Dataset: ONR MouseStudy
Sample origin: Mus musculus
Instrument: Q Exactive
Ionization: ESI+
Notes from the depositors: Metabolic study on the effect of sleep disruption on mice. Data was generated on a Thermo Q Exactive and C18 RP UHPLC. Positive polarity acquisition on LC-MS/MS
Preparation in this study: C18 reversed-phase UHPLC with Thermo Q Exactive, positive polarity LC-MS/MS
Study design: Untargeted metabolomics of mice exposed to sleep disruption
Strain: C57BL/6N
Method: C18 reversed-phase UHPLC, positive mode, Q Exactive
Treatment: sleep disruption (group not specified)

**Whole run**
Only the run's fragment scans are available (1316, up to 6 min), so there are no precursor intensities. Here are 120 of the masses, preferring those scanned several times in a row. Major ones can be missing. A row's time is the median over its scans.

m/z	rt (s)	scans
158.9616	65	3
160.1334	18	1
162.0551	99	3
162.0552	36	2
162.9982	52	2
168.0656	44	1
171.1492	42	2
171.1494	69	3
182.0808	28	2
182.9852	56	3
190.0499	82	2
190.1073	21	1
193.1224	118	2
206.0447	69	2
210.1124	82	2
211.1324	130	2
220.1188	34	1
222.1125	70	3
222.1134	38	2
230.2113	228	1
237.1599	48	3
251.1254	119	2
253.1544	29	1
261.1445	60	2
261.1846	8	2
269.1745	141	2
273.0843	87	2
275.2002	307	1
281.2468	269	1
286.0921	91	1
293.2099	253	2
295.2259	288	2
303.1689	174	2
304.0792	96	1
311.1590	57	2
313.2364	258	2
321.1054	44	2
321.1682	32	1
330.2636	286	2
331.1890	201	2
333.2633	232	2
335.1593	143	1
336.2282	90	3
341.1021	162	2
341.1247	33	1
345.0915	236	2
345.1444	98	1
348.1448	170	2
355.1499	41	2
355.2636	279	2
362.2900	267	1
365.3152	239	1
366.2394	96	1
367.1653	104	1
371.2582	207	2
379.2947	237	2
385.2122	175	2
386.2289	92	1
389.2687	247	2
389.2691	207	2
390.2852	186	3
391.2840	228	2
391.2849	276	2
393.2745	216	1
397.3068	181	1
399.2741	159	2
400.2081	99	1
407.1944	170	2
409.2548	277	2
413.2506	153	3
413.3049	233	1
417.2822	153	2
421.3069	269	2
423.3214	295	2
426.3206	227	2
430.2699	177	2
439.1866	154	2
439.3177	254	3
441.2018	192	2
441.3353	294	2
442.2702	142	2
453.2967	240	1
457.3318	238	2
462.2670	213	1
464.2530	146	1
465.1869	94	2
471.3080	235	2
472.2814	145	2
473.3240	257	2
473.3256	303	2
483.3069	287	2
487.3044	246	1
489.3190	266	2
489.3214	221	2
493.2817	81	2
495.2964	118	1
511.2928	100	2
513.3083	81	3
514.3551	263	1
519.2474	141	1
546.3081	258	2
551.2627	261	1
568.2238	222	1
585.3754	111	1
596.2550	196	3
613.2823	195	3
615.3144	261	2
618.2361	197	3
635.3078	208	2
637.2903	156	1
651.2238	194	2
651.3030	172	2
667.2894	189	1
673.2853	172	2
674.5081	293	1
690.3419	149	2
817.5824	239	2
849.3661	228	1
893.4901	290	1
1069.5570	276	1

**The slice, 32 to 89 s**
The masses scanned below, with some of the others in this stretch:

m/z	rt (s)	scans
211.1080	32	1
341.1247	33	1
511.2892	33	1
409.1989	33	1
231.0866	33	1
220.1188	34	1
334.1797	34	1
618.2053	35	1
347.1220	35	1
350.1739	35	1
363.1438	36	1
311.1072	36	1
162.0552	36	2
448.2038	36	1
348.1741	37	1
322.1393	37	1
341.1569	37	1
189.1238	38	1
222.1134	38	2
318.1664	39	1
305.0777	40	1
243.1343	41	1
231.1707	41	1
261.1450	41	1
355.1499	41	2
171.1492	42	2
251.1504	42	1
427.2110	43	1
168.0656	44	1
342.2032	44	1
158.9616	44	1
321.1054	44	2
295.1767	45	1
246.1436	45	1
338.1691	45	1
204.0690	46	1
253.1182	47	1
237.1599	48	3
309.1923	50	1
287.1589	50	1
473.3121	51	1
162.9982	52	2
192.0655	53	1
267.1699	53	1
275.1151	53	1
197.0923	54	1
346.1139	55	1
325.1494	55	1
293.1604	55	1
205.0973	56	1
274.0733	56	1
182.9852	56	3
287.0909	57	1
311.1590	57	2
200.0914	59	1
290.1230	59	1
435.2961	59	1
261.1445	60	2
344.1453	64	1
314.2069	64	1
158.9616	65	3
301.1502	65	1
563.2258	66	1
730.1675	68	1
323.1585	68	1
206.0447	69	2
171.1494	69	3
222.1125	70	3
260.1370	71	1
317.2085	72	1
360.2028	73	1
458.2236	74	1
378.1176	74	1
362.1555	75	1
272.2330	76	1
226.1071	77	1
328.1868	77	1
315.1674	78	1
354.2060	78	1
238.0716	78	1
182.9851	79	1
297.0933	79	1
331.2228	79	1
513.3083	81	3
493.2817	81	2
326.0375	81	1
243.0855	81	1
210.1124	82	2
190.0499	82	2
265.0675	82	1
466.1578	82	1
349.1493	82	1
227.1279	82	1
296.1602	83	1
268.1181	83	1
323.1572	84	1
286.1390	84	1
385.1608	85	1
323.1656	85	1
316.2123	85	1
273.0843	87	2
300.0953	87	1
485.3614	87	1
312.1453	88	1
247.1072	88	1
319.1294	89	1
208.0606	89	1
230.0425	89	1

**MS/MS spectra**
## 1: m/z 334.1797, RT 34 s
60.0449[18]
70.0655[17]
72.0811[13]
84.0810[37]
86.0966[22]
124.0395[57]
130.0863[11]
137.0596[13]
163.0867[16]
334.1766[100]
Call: Ion formula probably C13H25N4O6+. The selected precursor is its M+1 isotope peak.

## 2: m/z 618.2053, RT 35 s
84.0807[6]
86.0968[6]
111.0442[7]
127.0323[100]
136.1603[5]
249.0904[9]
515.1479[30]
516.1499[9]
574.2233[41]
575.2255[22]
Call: Low-mass fragments fit 111.0442 C6H7O2+, 86.0968 C5H12N+, 84.0807 C5H10N+.

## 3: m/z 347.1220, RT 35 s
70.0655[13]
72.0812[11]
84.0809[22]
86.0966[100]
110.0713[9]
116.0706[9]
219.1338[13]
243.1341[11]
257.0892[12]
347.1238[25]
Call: Ion formula probably C15H20N2NaO6+. Another ion of the same compound would help confirm this.
Fragment ions: 70.0655: C4H8N+; 72.0812: C4H10N+; 84.0809: C5H10N+; 86.0966: C5H12N+; 116.0706: C5H10NO2+; 243.1341: C11H19N2O4+ loss of C4HNaO2; 257.0892: C12H14N2NaO3+ loss of C3H6O3; 347.1238: precursor

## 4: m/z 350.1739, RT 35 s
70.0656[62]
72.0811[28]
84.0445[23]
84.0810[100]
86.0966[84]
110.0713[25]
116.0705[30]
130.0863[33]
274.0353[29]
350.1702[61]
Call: Tentative formulas, best first: C14H28N3O5S+, score 0.71. If right, neutral C14H27N3O5S, [M+H]+. If C14H28N3O5S+: peaks explained: 130.0863 C6H12NO2+, 116.0705 C5H10NO2+, 110.0713 C5H8N3+, 86.0966 C5H12N+, 84.0810 C5H10N+, 84.0445 C4H6NO+, 72.0811 C4H10N+, 70.0656 C4H8N+.

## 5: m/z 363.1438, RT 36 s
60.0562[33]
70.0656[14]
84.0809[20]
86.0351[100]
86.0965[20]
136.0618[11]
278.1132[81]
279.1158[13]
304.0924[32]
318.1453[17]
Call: Low-mass fragments fit 86.0965 C5H12N+, 84.0809 C5H10N+, 70.0656 C4H8N+. Often a marker: 86.0965 (leucine or isoleucine immonium), 84.0809 (lysine or pipecolate immonium); isomers are possible.

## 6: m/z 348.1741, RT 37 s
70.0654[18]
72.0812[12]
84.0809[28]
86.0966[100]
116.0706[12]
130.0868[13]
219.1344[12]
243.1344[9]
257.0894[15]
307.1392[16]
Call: C14H26N3O7+; most likely C14H25N3O7 as [M+H]+. No structure assigned. This scan alone may not settle the call.
Candidates for C14H25N3O7 [M+H]+, with the chance of each: Leu-Ser-Glu, CC(C)CC(N)C(=O)NC(CO)C(=O)NC(CCC(=O)O)C(=O)O, p=11%; something else, p=89%
Fragment ions: 70.0654: C4H8N+; 72.0812: C4H10N+; 84.0809: C5H10N+; 86.0966: C5H12N+; 116.0706: C5H10NO2+; 130.0868: C6H12NO2+; 219.1344: C9H19N2O4+ loss of C5H7NO3; 243.1344: C11H19N2O4+ loss of C3H7NO3; 257.0894: C11H15NO6+•

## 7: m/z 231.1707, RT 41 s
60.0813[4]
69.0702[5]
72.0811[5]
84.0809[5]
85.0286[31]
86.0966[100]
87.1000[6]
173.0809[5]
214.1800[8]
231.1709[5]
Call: C11H23N2O3+; most likely C11H22N2O3 as [M+H]+. No structure assigned. Class: Carboxylic acids and derivatives.
Candidates for C11H22N2O3 [M+H]+, with the chance of each: H-Ile-Val-OH, CCC(C)C(N)C(=O)NC(C(=O)O)C(C)C, p=11%; Leucylvaline, CC(C)CC(N)C(=O)NC(C(=O)O)C(C)C, p=5%; something else, p=84%
Fragment ions: 60.0813: C3H10N+ loss of C8H13NO3; 69.0702: C5H9+ loss of C6H14N2O3; 72.0811: C4H10N+ loss of C7H13NO3; 84.0809: C5H10N+ loss of C6H13NO3; 85.0286: C4H5O2+ loss of C7H18N2O; 86.0966: C5H12N+ loss of C6H11NO3; 231.1709: precursor

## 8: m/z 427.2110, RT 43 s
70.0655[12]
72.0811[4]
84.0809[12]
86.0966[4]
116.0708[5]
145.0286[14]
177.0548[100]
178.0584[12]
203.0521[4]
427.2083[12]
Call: Low-mass fragments fit 84.0809 C5H10N+, 70.0655 C4H8N+.

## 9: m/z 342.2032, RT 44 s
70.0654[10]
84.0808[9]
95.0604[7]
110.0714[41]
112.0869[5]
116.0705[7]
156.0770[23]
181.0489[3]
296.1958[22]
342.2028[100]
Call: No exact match. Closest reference: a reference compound, CCCCCCCCC(=O)NC(Cc1c[nH]cn1)C(=O)O ([M+H]+ 296.1969), shifted by +46.0055 (+CH2O2). That gives C16H27N3O5 ([M+H]+). The scaffold is a hypothesis.
Fragment ions: 70.0654: C4H8N+; 84.0808: C5H10N+; 95.0604: C5H7N2+; 110.0714: C5H8N3+; 112.0869: C5H10N3+; 116.0705: C5H10NO2+; 156.0770: C6H10N3O2+ loss of C10H18O3; 296.1958: C15H26N3O3+ loss of CH2O2; 342.2028: precursor

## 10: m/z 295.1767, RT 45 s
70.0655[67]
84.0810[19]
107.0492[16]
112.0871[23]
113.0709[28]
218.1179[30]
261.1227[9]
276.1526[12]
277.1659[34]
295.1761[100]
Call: Neutral losses: H2O to 277.1659. Tentative formulas, best first: C14H23N4O3+, score 0.83. If right, neutral C14H22N4O3, [M+H]+. If C14H23N4O3+: assigned ions: 277.1659 C14H21N4O2+, 218.1179 C13H16NO2+, 113.0709 C5H9N2O+, 112.0871 C5H10N3+, 107.0492 C7H7O+, 84.0810 C5H10N+, 70.0655 C4H8N+.

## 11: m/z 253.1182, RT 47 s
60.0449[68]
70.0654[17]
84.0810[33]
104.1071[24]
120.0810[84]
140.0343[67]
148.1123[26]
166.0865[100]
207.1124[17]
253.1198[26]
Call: Level 3: C12H16N2O4 | [M+H]+ | Ser-phe or isomer | NC(CO)C(=O)NC(Cc1ccccc1)C(=O)O. Compound class: Organic acids and derivatives > Carboxylic acids and derivatives.
Fragment ions: 60.0449: C2H6NO+ loss of C10H11NO3; 70.0654: C4H8N+ loss of C8H9NO4; 84.0810: C5H10N+ loss of C7H7NO4; 120.0810: C8H10N+ loss of C4H7NO4; 166.0865: C9H12NO2+ loss of C3H5NO2; 207.1124: C11H15N2O2+ loss of CH2O2; 253.1198: precursor

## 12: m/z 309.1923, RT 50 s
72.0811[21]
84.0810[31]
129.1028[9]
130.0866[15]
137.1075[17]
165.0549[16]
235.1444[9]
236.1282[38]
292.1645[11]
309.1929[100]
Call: Level 4: C15H24N4O3 | [M+H]+.
Fragment ions: 72.0811: C4H10N+; 84.0810: C5H10N+; 129.1028: C6H13N2O+ loss of C9H12N2O2; 130.0866: C6H12NO2+ loss of C9H13N3O; 137.1075: C8H13N2+ loss of C7H12N2O3; 165.0549: C9H9O3+ loss of C6H16N4; 235.1444: C13H19N2O2+ loss of C2H6N2O; 236.1282: C13H18NO3+ loss of C2H7N3; 292.1645: C15H22N3O3+ loss of NH3; 309.1929: precursor

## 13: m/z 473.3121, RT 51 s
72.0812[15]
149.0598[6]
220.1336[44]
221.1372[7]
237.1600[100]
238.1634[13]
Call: Ion formula C26H41N4O4+; adduct and structure open.
Fragment ions: 72.0812: C4H10N+; 149.0598: C9H9O2+; 220.1336: C13H18NO2+; 237.1600: C13H21N2O2+

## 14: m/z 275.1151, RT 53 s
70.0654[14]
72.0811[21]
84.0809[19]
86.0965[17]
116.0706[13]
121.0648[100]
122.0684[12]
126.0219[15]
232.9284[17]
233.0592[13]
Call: Ion formula probably C13H20KN2O2+. Another ion of the same compound would help confirm this.
Fragment ions: 70.0654: C4H8N+; 72.0811: C4H10N+; 84.0809: C5H10N+ loss of C8H10KNO2; 86.0965: C5H12N+ loss of C8H8KNO2; 116.0706: C5H10NO2+ loss of C8H10KN; 121.0648: C8H9O+ loss of C5H11KN2O

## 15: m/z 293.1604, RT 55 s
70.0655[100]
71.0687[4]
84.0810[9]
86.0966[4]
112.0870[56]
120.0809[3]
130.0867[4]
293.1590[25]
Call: Ion formula probably C14H21N4O3+.
Fragment ions: 70.0655: C4H8N+; 84.0810: C5H10N+; 112.0870: C5H10N3+ loss of C9H11NO3; 293.1590: precursor

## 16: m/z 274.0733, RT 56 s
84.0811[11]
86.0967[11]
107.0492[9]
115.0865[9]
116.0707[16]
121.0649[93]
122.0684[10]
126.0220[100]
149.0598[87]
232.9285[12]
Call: C11H16NO5S+; most likely C11H15NO5S as [M+H]+. No structure assigned. Class: Fatty Acyls.
Candidates for C11H15NO5S [M+H]+, with the chance of each: O=C(CCc1cccc(O)c1)NCCS(=O)(=O)O (in silico), p=19%; something else, p=81%
Fragment ions: 84.0811: C5H10N+ loss of C6H6O5S; 86.0967: C5H12N+ loss of C6H4O5S; 107.0492: C7H7O+ loss of C4H9NO4S; 116.0707: C5H10NO2+ loss of C6H6O3S; 121.0649: C8H9O+ loss of C3H7NO4S; 126.0220: C2H8NO3S+ loss of C9H8O2; 149.0598: C9H9O2+ loss of C2H7NO3S

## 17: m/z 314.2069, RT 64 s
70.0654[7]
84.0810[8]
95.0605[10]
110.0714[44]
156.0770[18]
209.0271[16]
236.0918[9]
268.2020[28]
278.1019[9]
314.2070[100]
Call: Ion formula C15H28N3O4+; adduct and structure open.
Fragment ions: 70.0654: C4H8N+; 84.0810: C5H10N+; 95.0605: C5H7N2+; 110.0714: C5H8N3+; 156.0770: C6H10N3O2+ loss of C9H18O2; 268.2020: C14H26N3O2+ loss of CH2O2; 314.2070: precursor

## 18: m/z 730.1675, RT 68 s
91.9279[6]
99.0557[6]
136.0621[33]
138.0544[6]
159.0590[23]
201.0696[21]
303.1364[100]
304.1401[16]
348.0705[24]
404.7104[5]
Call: [M+H]+ of C23H37N7O14P2S, probably 3'-dephospho-acetyl-coenzyme A, CC(=O)SCCNC(=O)CCNC(=O)C(O)C(C)(C)COP(=O)(O)OP(=O)(O)OCC1OC(n2cnc3c(N)ncnc32)C(O)C1O. Class: Fatty Acyls.
Candidates for C23H37N7O14P2S [M+H]+, with the chance of each: 3'-dephospho-acetyl-coenzyme A, CC(=O)SCCNC(=O)CCNC(=O)C(O)C(C)(C)COP(=O)(O)OP(=O)(O)OCC1OC(n2cnc3c(N)ncnc32)C(O)C1O, p=71%; something else, p=29%
Fragment ions: 99.0557: C4H7N2O+; 136.0621: C5H6N5+ protonated adenine; 159.0590: C6H11N2OS+

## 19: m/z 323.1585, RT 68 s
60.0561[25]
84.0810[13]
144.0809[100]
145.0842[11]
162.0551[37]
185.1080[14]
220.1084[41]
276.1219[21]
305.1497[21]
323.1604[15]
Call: C16H23N2O5+; most likely C16H22N2O5 as [M+H]+. No structure assigned.
Fragment ions: 84.0810: C5H10N+; 144.0809: C10H10N+ loss of C6H13NO5; 162.0551: C9H8NO2+ loss of C7H15NO3; 185.1080: C12H13N2+ loss of C4H10O5; 220.1084: C13H16O3+•; 276.1219: C15H18NO4+ loss of CH5NO; 305.1497: C16H21N2O4+ loss of H2O; 323.1604: precursor

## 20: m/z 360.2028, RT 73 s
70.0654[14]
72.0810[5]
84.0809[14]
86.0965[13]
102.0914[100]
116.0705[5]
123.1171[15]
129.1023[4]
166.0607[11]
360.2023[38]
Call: C17H30NO7+; most likely C17H29NO7 as [M+H]+. No structure assigned.
Candidates for C17H29NO7 [M+H]+, with the chance of each: CC1(C)CC(OC(=O)CC(CC(=O)O)C(=O)O)CC(C)(C)N1CCO (in silico), p=13%; something else, p=87%
Fragment ions: 70.0654: C4H8N+; 72.0810: C4H10N+; 84.0809: C5H10N+; 86.0965: C5H12N+; 102.0914: C5H12NO+; 116.0705: C5H10NO2+; 123.1171: C9H15+; 360.2023: precursor

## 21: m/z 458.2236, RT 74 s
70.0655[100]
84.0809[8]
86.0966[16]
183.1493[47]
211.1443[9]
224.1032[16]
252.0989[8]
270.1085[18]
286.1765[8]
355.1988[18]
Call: C19H32N5O8+; most likely C19H31N5O8 as [M+H]+. No structure assigned. Class: Polypeptides.
Fragment ions: 70.0655: C4H8N+; 84.0809: C5H10N+; 86.0966: C5H12N+; 183.1493: C10H19N2O+; 211.1443: C11H19N2O2+; 224.1032: C10H14N3O3+; 252.0989: C11H14N3O4+; 270.1085: C11H16N3O5+ loss of C8H16N2O3; 286.1765: C13H24N3O4+ loss of C6H8N2O4; 355.1988: C16H27N4O5+ loss of C3H5NO3

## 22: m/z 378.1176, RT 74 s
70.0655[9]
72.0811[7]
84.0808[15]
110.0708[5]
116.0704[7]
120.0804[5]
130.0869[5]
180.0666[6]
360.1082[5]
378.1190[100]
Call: Neutral losses: H2O to 360.1082. Low-mass fragments fit 130.0869 C6H12NO2+, 120.0804 C8H10N+, 116.0704 C5H10NO2+, 110.0708 C5H8N3+, 84.0808 C5H10N+, 72.0811 C4H10N+, 70.0655 C4H8N+. Often a marker: 120.0804 (phenylalanine immonium), 110.0708 (histidine immonium), 84.0808 (lysine or pipecolate immonium); isomers are possible.

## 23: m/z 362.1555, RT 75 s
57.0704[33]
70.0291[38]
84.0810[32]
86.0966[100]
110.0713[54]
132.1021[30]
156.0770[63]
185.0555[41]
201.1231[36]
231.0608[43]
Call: C14H24N3O8+; most likely C14H23N3O8 as [M+H]+. No structure assigned. This scan alone may not settle the call.
Candidates for C14H23N3O8 [M+H]+, with the chance of each: Asp-Asp-Leu, CC(C)CC(NC(=O)C(CC(=O)O)NC(=O)C(N)CC(=O)O)C(=O)O, p=10%; Asp-Asp-Ile, CCC(C)C(NC(=O)C(CC(=O)O)NC(=O)C(N)CC(=O)O)C(=O)O, p=10%; something else, p=80%
Fragment ions: 57.0704: C4H9+; 70.0291: C3H4NO+; 84.0810: C5H10N+; 86.0966: C5H12N+; 110.0713: C5H8N3+; 132.1021: C6H14NO2+; 156.0770: C6H10N3O2+; 185.0555: C7H9N2O4+ loss of C7H15NO4; 201.1231: C9H17N2O3+ loss of C5H7NO5; 231.0608: C8H11N2O6+ loss of C6H13NO2

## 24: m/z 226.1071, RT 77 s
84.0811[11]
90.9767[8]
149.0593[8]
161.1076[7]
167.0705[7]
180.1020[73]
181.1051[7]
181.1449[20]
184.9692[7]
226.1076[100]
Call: C11H16NO4+; most likely C11H15NO4 as [M+H]+. No structure assigned.
Fragment ions: 84.0811: C5H10N+ loss of C6H6O4; 149.0593: C9H9O2+ loss of C2H7NO2; 167.0705: C9H11O3+ loss of C2H5NO; 180.1020: C10H14NO2+ loss of CH2O2; 226.1076: precursor

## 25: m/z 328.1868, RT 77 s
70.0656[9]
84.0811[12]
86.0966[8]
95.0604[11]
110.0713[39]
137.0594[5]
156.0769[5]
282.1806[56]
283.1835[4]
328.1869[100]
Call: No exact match. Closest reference: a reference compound, CCCCCCCCC(=O)NC(Cc1c[nH]cn1)C(=O)O ([M+H]+ 296.1969), shifted by +31.9898 (+O2). That gives C15H25N3O5 ([M+H]+). The scaffold is a hypothesis.
Fragment ions: 70.0656: C4H8N+; 84.0811: C5H10N+; 86.0966: C5H12N+; 95.0604: C5H7N2+; 110.0713: C5H8N3+; 156.0769: C6H10N3O2+ loss of C9H16O3; 282.1806: C14H24N3O3+ loss of CH2O2; 328.1869: precursor

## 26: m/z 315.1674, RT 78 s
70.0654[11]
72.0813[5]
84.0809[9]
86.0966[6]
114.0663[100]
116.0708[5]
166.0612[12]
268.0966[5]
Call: Low-mass fragments fit 116.0708 C5H10NO2+, 86.0966 C5H12N+, 84.0809 C5H10N+, 70.0654 C4H8N+. Tentative formulas, best first: C13H23N4O5+, score 0.34.

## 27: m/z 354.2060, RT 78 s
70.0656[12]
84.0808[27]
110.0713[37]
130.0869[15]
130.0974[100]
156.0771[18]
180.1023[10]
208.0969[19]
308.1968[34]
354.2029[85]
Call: Low-mass fragments fit 130.0974 C5H12N3O+, 130.0869 C6H12NO2+, 110.0713 C5H8N3+, 84.0808 C5H10N+, 70.0656 C4H8N+. Often a marker: 110.0713 (histidine immonium), 84.0808 (lysine or pipecolate immonium); isomers are possible.

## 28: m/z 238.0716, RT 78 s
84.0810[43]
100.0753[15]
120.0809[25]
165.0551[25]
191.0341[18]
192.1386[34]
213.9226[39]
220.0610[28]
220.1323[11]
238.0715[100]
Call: Ion formula probably C11H12NO5+.

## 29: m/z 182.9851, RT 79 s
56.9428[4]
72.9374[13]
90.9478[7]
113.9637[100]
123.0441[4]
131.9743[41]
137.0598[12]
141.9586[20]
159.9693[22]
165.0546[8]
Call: Likely inorganic or metal-containing ion.

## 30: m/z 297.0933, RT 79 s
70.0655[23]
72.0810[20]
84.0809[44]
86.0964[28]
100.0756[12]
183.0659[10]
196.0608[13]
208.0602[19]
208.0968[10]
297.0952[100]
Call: Low-mass fragments fit 86.0964 C5H12N+, 84.0809 C5H10N+, 72.0810 C4H10N+, 70.0655 C4H8N+. Often a marker: 86.0964 (leucine or isoleucine immonium), 84.0809 (lysine or pipecolate immonium), 70.0655 (proline immonium); isomers are possible.

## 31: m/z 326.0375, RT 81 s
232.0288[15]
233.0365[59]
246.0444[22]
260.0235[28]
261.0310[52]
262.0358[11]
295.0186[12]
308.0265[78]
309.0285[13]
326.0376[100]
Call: [M+H]+ of C11H11N5O3S2, probably Urothion, CSc1c(C(O)CO)sc2nc3nc(N)[nH]c(=O)c3nc12. Class: Pteridines and derivatives.
Candidates for C11H11N5O3S2 [M+H]+, with the chance of each: Urothion, CSc1c(C(O)CO)sc2nc3nc(N)[nH]c(=O)c3nc12, p=77%; something else, p=23%
Fragment ions: 232.0288: C9H6N5OS+ loss of C2H6O2S; 233.0365: C9H7N5OS+•; 246.0444: C10H8N5OS+ loss of CH4O2S; 260.0235: C10H6N5O2S+; 261.0310: C10H7N5O2S+•; 295.0186: C10H9N5O2S2+•; 308.0265: C11H10N5O2S2+ loss of H2O; 326.0376: precursor

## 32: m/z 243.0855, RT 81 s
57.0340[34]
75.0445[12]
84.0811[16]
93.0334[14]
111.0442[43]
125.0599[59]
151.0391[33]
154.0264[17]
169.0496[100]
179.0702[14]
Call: Ion C11H15O6+; neutral C11H14O6, RDBE 5; structure open.
Fragment ions: 57.0340: C3H5O+ loss of C8H10O5; 75.0445: C3H7O2+ loss of C8H8O4; 93.0334: C6H5O+ loss of C5H10O5; 111.0442: C6H7O2+ loss of C5H8O4; 125.0599: C7H9O2+ loss of C4H6O4; 151.0391: C8H7O3+ loss of C3H8O3; 154.0264: C7H6O4+•; 169.0496: C8H9O4+ loss of C3H6O2; 179.0702: C10H11O3+ loss of CH2O2 + H2O

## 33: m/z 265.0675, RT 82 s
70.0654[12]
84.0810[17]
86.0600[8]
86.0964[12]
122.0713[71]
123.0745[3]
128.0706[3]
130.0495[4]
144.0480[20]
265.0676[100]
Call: No annotation.

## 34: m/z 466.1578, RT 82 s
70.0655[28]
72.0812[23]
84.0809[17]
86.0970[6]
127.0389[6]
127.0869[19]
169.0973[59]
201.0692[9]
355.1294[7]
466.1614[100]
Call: Low-mass fragments fit 127.0869 C6H11N2O+, 86.0970 C5H12N+, 84.0809 C5H10N+, 72.0812 C4H10N+, 70.0655 C4H8N+. Often a marker: 84.0809 (lysine or pipecolate immonium), 70.0655 (proline immonium); isomers are possible. Tentative formulas, best first: C22H23F3N3O5+, score 0.10.

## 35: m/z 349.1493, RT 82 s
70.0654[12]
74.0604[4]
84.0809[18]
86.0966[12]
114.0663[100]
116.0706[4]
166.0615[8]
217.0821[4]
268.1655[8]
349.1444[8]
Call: Low-mass fragments fit 86.0966 C5H12N+, 84.0809 C5H10N+, 70.0654 C4H8N+. Often a marker: 84.0809 (lysine or pipecolate immonium); isomers are possible.

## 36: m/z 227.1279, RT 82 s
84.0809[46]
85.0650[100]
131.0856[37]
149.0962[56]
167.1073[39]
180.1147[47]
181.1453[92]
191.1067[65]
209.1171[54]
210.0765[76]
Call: Neutral losses: H2O to 209.1171, 2 H2O to 191.1067, C2H4O2 to 167.1073. Low-mass fragments fit 149.0962 C10H13O+, 85.0650 C5H9O+, 84.0809 C5H10N+. Often a marker: 84.0809 (lysine or pipecolate immonium); isomers are possible.

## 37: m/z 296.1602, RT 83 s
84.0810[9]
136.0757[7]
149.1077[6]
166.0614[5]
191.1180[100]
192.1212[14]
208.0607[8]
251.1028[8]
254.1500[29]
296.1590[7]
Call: Ion formula probably C14H22N3O4+.
Candidates for C14H18N2O4 [M+NH4]+, with the chance of each: 2-(2-acetamidopropanoylamino)-3-phenylpropanoic acid, CC(=O)NC(C)C(=O)NC(Cc1ccccc1)C(=O)O, p=15%; something else, p=85%
Fragment ions: 84.0810: C5H10N+; 136.0757: C8H10NO+ loss of C6H12N2O3; 149.1077: C9H13N2+ loss of C5H9NO4; 166.0614: C7H8N3O2+ loss of C7H14O2; 191.1180: C11H15N2O+ loss of C3H7NO3; 208.0607: C10H10NO4+ loss of C4H12N2; 251.1028: C12H15N2O4+ loss of C2H7N; 254.1500: C12H20N3O3+ loss of C2H2O; 296.1590: precursor

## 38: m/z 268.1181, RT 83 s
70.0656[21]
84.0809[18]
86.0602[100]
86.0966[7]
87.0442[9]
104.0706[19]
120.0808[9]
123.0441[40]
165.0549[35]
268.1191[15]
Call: C13H18NO5+; most likely C13H17NO5 as [M+H]+. No structure assigned. Class: Carboxylic acids and derivatives.
Candidates for C13H17NO5 [M+H]+, with the chance of each: O=C(O)CCCNC(=O)CCc1ccc(O)c(O)c1 (in silico), p=22%; something else, p=78%
Fragment ions: 70.0656: C4H8N+ loss of C9H10O5; 84.0809: C5H10N+ loss of C8H8O5; 86.0602: C4H8NO+ loss of C9H10O4; 86.0966: C5H12N+ loss of C8H6O5; 87.0442: C4H7O2+ loss of C9H11NO3; 104.0706: C4H10NO2+ loss of C9H8O3; 120.0808: C8H10N+ loss of C5H8O5; 123.0441: C7H7O2+ loss of C6H11NO3; 165.0549: C9H9O3+ loss of C4H9NO2; 268.1191: precursor

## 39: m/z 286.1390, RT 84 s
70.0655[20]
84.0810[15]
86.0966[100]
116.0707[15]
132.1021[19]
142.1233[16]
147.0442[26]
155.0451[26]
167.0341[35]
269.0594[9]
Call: Ion formula probably C12H20N3O5+.
Fragment ions: 70.0655: C4H8N+; 84.0810: C5H10N+; 86.0966: C5H12N+; 116.0707: C5H10NO2+ loss of C7H10N2O3; 132.1021: C6H14NO2+ loss of C6H6N2O3; 142.1233: C8H16NO+ loss of C4H4N2O4; 147.0442: C9H7O2+; 155.0451: C6H7N2O3+ loss of C6H13NO2; 167.0341: C8H7O4+ loss of C4H13N3O

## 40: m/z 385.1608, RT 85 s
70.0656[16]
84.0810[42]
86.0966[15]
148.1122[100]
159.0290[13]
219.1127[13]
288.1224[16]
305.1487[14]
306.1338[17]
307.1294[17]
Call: Low-mass fragments fit 148.1122 C10H14N+, 86.0966 C5H12N+, 84.0810 C5H10N+, 70.0656 C4H8N+. Often a marker: 86.0966 (leucine or isoleucine immonium), 84.0810 (lysine or pipecolate immonium), 70.0656 (proline immonium); isomers are possible. Tentative formulas, best first: C17H25N2O8+, score 0.39.

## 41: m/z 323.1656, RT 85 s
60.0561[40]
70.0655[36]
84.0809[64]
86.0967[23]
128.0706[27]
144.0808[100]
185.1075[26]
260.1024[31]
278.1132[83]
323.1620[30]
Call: Low-mass fragments fit 86.0967 C5H12N+, 84.0809 C5H10N+, 70.0655 C4H8N+. Often a marker: 86.0967 (leucine or isoleucine immonium), 84.0809 (lysine or pipecolate immonium), 70.0655 (proline immonium); isomers are possible.

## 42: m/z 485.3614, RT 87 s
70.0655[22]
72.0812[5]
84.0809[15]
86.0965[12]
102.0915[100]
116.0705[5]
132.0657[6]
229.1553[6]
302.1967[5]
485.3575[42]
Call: Tentatively CC1(C)CC(OC(=O)CCC(=O)OC2CC(C)(C)N(CCO)C(C)(C)C2)CC(C)(C)N1CCO (C26H48N2O6, [M+H]+).
Candidates for C26H48N2O6 [M+H]+, with the chance of each: CC1(C)CC(OC(=O)CCC(=O)OC2CC(C)(C)N(CCO)C(C)(C)C2)CC(C)(C)N1CCO, p=68%; CCON1C(C)(C)CC(OC(=O)CCC(=O)OC2CC(C)(C)N(OCC)C(C)(C)C2)CC1(C)C, p=4%; something else, p=28%
Fragment ions: 70.0655: C4H8N+; 72.0812: C4H10N+; 84.0809: C5H10N+; 86.0965: C5H12N+; 102.0915: C5H12NO+; 116.0705: C5H10NO2+; 132.0657: C5H10NO3+; 229.1553: C11H21N2O3+; 302.1967: C15H28NO5+ loss of C11H21NO; 485.3575: precursor

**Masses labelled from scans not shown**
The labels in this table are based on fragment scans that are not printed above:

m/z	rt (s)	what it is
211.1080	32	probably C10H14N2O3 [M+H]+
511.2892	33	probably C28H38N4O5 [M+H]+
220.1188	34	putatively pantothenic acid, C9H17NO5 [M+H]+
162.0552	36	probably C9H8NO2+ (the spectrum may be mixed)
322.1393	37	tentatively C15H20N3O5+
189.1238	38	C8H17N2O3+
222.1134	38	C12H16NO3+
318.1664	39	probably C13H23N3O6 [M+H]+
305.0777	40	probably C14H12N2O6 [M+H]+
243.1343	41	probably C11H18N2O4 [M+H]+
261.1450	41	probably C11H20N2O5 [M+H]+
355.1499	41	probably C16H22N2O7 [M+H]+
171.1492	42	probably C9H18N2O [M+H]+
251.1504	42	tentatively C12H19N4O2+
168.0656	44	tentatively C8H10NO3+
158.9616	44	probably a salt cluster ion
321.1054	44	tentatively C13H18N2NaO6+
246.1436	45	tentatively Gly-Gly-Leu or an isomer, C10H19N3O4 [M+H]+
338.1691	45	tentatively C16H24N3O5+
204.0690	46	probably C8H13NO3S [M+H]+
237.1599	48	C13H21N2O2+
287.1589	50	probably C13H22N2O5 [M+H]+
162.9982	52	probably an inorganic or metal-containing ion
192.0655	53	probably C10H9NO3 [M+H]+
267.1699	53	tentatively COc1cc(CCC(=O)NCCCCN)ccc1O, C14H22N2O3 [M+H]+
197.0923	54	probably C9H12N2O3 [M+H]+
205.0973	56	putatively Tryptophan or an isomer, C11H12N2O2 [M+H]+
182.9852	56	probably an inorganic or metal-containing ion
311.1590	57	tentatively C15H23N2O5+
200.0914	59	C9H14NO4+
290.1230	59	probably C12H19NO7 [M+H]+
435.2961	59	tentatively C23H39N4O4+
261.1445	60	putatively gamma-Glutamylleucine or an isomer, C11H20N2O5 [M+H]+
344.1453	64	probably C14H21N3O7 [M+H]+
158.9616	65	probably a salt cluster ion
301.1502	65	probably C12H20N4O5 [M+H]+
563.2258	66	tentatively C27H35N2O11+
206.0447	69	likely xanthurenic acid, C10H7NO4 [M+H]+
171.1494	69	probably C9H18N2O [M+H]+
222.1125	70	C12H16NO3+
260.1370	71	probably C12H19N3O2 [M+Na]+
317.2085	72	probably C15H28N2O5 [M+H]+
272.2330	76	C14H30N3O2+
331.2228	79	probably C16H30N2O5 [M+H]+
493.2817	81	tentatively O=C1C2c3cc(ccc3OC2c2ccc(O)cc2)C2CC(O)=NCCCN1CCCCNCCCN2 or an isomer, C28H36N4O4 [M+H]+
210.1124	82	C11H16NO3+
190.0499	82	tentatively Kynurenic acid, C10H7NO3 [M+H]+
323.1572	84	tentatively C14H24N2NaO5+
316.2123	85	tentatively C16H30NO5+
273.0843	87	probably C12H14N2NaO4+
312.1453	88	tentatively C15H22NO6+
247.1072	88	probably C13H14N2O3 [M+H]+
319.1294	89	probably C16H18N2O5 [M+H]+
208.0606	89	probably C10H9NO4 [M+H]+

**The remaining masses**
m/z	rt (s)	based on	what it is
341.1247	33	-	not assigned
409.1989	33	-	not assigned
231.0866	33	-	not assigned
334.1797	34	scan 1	perhaps an isotope peak of C13H25N4O6+
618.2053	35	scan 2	not assigned
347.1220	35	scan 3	tentatively C15H20N2NaO6+
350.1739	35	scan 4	not assigned
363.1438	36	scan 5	not assigned
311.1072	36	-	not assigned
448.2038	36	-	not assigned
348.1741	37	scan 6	probably C14H25N3O7 [M+H]+
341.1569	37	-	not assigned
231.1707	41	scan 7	probably C11H22N2O3 [M+H]+
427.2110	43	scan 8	not assigned
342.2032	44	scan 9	probably C16H27N3O5 [M+H]+
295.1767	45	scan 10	not assigned
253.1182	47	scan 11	tentatively Ser-phe or an isomer, C12H16N2O4 [M+H]+
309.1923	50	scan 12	probably C15H24N4O3 [M+H]+
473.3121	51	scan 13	C26H41N4O4+
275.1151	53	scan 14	tentatively C13H20KN2O2+
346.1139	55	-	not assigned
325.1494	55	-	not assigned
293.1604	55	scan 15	tentatively C14H21N4O3+
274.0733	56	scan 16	probably C11H15NO5S [M+H]+
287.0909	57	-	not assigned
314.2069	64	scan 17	C15H28N3O4+
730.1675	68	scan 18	likely 3'-dephospho-acetyl-coenzyme A, C23H37N7O14P2S [M+H]+
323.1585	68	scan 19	probably C16H22N2O5 [M+H]+
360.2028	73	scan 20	probably C17H29NO7 [M+H]+
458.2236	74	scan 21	probably C19H31N5O8 [M+H]+
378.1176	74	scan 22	not assigned
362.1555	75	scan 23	probably C14H23N3O8 [M+H]+
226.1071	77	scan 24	probably C11H15NO4 [M+H]+
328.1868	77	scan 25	probably C15H25N3O5 [M+H]+
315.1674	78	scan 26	not assigned
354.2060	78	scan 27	not assigned
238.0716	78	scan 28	tentatively C11H12NO5+
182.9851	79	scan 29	probably an inorganic or metal-containing ion
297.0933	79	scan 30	not assigned
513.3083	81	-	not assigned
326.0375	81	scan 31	likely Urothion, C11H11N5O3S2 [M+H]+
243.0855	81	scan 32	C11H15O6+
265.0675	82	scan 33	not assigned
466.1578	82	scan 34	not assigned
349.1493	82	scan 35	not assigned
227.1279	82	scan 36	not assigned
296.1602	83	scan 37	tentatively C14H22N3O4+
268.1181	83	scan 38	probably C13H17NO5 [M+H]+
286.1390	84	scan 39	tentatively C12H20N3O5+
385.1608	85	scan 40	not assigned
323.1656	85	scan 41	not assigned
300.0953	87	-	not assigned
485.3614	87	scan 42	tentatively CC1(C)CC(OC(=O)CCC(=O)OC2CC(C)(C)N(CCO)C(C)(C)C2)CC(C)(C)N1CCO, C26H48N2O6 [M+H]+, usually a lab contaminant
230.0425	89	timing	probably [M+Na]+ of the molecule that gives 208.0606 (C10H9NO4)

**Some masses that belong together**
- At 89 s, 2 masses probably come from one molecule, C10H9NO4: 208.0606 [M+H]+ and 230.0425 [M+Na]+.